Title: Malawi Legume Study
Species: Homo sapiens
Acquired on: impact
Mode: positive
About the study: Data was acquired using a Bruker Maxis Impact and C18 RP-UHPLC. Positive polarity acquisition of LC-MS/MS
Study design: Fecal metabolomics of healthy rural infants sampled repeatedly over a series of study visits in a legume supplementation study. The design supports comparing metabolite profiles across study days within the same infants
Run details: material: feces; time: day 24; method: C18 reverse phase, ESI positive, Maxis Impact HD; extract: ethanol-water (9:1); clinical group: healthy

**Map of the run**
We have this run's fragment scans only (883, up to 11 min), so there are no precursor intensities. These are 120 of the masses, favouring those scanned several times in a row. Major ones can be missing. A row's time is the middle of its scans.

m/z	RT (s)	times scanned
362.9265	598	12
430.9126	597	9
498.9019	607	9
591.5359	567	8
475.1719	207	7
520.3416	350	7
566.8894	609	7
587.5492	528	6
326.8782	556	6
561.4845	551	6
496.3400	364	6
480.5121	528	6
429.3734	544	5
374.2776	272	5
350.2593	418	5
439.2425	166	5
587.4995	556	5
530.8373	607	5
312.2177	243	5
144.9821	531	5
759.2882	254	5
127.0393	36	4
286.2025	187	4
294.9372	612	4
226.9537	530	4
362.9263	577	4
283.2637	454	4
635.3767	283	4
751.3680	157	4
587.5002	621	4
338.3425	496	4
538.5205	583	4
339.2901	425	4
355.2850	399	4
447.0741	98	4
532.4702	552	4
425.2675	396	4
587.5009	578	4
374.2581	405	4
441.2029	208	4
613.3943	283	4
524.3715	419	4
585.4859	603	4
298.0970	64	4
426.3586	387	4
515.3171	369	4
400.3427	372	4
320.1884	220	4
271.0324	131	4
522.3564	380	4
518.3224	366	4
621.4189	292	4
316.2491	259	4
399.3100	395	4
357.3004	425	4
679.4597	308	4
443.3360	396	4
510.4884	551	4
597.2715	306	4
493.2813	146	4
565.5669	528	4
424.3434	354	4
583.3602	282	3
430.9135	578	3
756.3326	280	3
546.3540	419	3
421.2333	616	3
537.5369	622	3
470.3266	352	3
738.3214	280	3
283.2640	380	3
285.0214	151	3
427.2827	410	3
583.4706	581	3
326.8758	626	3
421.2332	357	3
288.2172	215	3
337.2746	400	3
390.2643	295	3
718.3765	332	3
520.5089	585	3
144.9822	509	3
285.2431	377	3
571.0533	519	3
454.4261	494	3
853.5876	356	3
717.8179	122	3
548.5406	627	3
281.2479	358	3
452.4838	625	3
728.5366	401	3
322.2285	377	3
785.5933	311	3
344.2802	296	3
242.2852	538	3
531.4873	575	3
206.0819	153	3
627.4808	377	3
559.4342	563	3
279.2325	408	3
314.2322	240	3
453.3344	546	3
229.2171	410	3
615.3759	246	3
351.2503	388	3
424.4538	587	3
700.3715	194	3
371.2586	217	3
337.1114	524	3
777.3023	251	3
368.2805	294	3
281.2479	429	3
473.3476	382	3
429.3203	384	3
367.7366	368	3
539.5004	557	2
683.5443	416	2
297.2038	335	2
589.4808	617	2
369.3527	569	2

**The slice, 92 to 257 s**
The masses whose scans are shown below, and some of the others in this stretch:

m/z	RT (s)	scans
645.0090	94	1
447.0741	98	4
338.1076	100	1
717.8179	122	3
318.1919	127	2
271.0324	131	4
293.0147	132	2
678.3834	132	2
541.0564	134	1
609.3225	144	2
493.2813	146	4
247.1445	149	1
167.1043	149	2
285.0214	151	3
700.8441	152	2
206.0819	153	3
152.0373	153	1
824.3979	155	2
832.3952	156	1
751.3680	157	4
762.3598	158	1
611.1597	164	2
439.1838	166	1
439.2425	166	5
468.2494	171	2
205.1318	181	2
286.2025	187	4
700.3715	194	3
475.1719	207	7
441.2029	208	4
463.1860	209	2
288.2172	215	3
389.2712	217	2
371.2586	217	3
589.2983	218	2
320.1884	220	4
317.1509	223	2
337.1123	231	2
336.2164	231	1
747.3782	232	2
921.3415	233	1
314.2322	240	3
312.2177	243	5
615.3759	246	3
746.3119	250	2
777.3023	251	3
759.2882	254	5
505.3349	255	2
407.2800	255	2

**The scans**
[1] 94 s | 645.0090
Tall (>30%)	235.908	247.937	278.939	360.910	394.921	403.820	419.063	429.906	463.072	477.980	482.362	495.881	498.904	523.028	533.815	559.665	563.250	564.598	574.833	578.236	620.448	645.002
Reads as inorganic or metal-containing ion.

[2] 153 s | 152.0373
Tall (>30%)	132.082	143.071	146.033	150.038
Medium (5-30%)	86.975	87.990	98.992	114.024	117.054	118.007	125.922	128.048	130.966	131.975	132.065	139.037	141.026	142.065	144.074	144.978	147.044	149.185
No confident formula. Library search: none.

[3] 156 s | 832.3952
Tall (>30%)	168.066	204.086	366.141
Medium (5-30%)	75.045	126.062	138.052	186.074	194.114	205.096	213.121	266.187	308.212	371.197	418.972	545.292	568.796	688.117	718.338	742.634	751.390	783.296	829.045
Low-mass fragments fit 168.066 C8H10NO3+. No confident formula. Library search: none.

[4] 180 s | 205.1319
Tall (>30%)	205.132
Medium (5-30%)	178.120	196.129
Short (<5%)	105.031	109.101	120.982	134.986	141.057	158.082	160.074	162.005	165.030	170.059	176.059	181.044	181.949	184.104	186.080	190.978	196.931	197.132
Ion formula C10H18N2NaO+; adduct and structure open. A better scan would help confirm this.

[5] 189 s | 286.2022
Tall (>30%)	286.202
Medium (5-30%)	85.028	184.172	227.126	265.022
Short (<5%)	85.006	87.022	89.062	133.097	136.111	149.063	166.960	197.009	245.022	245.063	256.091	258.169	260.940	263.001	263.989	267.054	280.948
Ion formula probably C15H28NO4+.

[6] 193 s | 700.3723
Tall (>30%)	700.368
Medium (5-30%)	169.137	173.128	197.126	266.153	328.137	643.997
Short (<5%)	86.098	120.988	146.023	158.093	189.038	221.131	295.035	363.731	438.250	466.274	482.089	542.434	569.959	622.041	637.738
Low-mass fragments fit 173.128 C8H17N2O2+, 158.093 C6H12N3O2+. No confident formula. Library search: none.

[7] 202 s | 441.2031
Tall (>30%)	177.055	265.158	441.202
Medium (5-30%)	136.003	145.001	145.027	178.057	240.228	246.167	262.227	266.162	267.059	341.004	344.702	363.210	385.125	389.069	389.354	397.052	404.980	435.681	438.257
[M+H]+ of C24H28N2O6; probably Diferuloyl putrescine, COc1cc(C=CC(=O)NCCCCNC(=O)C=Cc2ccc(O)c(OC)c2)ccc1O or a near isomer.
Peak formulas, by exact mass:
  441.202: C24H29N2O6+ precursor
  177.055: C10H9O3+
Possible structures for C24H28N2O6 [M+H]+ (probability):
  Diferuloyl putrescine, COc1cc(C=CC(=O)NCCCCNC(=O)C=Cc2ccc(O)c(OC)c2)ccc1O 0.47
  COc1ccc(C=CC(=O)NCCCCNC(=O)C=Cc2ccc(OC)c(O)c2)cc1O 0.10
  not listed 0.43

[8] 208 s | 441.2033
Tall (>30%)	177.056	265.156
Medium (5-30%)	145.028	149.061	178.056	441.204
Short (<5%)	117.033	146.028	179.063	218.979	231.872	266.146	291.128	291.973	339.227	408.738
[M+H]+ of C24H28N2O6; a weak lead is Diferuloyl putrescine, COc1cc(C=CC(=O)NCCCCNC(=O)C=Cc2ccc(O)c(OC)c2)ccc1O or something close to it. A better scan would help confirm this.
Peak formulas, by exact mass:
  441.204: C24H29N2O6+ precursor
  177.056: C10H9O3+
  149.061: C9H9O2+
  145.028: C9H5O2+
Possible structures for C24H28N2O6 [M+H]+ (probability):
  Diferuloyl putrescine, COc1cc(C=CC(=O)NCCCCNC(=O)C=Cc2ccc(O)c(OC)c2)ccc1O 0.40
  COc1ccc(C=CC(=O)NCCCCNC(=O)C=Cc2ccc(OC)c(O)c2)cc1O 0.04
  not listed 0.56

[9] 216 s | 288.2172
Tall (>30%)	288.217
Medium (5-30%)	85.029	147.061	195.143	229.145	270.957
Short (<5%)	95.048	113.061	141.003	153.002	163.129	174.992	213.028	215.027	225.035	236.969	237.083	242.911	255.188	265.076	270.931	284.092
Ion formula C15H30NO4+; adduct and structure open.

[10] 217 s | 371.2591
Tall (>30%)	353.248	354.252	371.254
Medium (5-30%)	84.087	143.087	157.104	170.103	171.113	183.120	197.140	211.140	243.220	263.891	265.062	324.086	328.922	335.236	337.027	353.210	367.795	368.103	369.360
Ion formula probably C24H35O3+.

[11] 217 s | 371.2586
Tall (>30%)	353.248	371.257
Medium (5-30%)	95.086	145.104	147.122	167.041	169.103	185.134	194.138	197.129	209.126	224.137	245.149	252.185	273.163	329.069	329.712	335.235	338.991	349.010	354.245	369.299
Ion formula C24H35O3+; adduct and structure open.

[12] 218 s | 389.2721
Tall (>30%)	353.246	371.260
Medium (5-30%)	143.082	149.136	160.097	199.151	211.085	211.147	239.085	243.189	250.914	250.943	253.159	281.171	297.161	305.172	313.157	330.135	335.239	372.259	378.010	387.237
Low-mass fragments fit 160.097 C7H14NO3+, 143.082 C6H11N2O2+. No confident formula. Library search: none.

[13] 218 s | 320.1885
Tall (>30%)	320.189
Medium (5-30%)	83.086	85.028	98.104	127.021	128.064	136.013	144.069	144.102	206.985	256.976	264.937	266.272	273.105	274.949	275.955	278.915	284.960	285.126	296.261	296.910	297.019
Low-mass fragments fit 144.102 C7H14NO2+, 83.086 C6H11+. No confident formula. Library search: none.

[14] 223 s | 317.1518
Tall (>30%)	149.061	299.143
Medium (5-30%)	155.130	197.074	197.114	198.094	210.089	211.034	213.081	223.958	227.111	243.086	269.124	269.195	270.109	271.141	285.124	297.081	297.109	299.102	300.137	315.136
No confident formula. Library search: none.

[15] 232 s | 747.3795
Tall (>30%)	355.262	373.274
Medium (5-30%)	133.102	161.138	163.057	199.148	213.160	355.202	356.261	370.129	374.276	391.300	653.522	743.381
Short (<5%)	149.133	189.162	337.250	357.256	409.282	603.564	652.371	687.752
Likely formula C36H58O16 ([M+H]+, ion C36H59O16+).

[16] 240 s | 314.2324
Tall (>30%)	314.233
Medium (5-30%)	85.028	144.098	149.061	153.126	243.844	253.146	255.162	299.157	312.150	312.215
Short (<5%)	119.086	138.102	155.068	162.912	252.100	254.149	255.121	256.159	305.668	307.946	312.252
Ion formula C17H32NO4+; adduct and structure open. A better scan would help confirm this.

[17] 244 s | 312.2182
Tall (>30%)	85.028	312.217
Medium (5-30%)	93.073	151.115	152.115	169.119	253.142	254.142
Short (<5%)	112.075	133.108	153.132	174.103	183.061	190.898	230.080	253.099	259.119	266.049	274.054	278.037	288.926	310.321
Ion formula probably C17H30NO4+. Likely class: Fatty Acyls.
Peak formulas, by exact mass:
  312.217: C17H30NO4+ precursor
  85.028: C4H5O2+

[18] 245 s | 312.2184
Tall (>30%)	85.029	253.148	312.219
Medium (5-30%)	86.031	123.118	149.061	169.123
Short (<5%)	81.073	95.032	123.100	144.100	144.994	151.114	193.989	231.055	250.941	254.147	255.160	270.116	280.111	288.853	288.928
Ion formula C17H30NO4+; adduct and structure open. A better scan would help confirm this.
Peak formulas, by exact mass:
  312.219: C17H30NO4+ precursor
  255.160: C14H23O4+ loss of C3H7N
  169.123: C10H17O2+
  149.061: C9H9O2+
  85.029: C4H5O2+

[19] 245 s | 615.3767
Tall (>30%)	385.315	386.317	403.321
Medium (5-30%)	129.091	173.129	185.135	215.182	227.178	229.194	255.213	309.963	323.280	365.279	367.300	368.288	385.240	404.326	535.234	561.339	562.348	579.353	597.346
Ion formula C32H55O11+; adduct and structure open. A better scan would help confirm this.

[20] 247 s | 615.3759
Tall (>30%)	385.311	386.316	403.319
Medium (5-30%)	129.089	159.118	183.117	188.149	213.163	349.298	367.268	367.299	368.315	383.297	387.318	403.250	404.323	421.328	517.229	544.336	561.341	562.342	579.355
Ion formula C32H55O11+; adduct and structure open. A better scan would help confirm this.

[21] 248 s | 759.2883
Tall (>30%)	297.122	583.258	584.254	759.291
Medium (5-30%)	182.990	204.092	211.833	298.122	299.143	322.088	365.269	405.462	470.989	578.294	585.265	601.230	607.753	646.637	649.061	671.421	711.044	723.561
Likely formula C39H42N4O12 ([M+H]+, ion C39H43N4O12+). A better scan would help confirm this.
Peak formulas, by exact mass:
  759.291: C39H43N4O12+ precursor
  584.254: C37H34N3O4+
  322.088: C10H16N3O9+
  299.143: C22H19O+
  297.122: C14H19NO6+•

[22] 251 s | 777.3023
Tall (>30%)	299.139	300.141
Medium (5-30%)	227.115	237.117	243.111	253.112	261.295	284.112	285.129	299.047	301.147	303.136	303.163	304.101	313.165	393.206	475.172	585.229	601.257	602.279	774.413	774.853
Ion formula probably C39H45N4O13+. A better scan would help confirm this.
Peak formulas, by exact mass:
  475.172: C23H27N2O9+
  393.206: C25H29O4+
  313.165: C16H25O6+
  303.136: C19H17N3O+•
  299.139: C17H19N2O3+
  299.047: C6H11N4O10+
  285.129: C9H21N2O8+

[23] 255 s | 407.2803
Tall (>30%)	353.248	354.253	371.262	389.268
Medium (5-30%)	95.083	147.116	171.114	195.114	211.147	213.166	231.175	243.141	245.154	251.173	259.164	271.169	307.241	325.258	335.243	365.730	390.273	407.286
Ion formula C24H39O5+; adduct and structure open. A better scan would help confirm this.

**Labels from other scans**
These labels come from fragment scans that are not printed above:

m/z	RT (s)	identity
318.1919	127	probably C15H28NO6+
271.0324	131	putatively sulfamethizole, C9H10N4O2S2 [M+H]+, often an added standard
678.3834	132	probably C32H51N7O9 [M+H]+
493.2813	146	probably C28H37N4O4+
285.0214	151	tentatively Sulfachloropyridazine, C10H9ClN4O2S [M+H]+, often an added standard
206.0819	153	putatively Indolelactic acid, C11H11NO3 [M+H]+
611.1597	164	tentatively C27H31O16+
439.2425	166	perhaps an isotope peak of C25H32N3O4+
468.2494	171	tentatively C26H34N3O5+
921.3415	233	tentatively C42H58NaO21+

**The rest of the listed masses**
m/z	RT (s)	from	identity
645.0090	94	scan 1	probably an inorganic or metal-containing ion
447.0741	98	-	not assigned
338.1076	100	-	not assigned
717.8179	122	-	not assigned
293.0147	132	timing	probably [M+Na]+ of the molecule that gives 271.0324 (putatively sulfamethizole), often an added standard
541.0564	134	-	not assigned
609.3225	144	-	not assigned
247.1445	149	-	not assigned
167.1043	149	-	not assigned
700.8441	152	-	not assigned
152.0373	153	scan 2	not assigned
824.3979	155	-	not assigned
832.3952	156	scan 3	not assigned
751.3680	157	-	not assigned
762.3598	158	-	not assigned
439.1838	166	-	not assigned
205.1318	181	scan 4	probably C10H18N2NaO+
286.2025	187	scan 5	tentatively C15H28NO4+
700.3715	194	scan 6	not assigned
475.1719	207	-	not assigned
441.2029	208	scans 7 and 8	likely Diferuloyl putrescine or an isomer, C24H28N2O6 [M+H]+
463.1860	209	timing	probably [M+Na]+ of the molecule that gives 441.2029 (likely Diferuloyl putrescine or an isomer)
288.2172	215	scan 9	probably C15H30NO4+
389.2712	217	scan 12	not assigned
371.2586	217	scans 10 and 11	tentatively C24H35O3+
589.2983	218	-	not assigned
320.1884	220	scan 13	not assigned
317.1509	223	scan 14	not assigned
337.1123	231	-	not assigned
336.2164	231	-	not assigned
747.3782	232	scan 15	probably C36H58O16 [M+H]+
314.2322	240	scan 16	probably C17H32NO4+
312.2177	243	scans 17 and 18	tentatively C17H30NO4+
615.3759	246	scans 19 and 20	probably C32H55O11+
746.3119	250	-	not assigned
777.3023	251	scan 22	tentatively C39H45N4O13+
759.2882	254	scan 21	probably C39H42N4O12 [M+H]+
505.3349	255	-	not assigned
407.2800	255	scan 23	probably C24H39O5+

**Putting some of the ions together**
- At 131 s, 2 masses probably come from one molecule, putatively sulfamethizole (C9H10N4O2S2), often an added standard: 271.0324 [M+H]+ and 293.0147 [M+Na]+.
- At 208 s, 2 masses probably come from one molecule, likely Diferuloyl putrescine or an isomer (C24H28N2O6): 441.2029 [M+H]+ and 463.1860 [M+Na]+.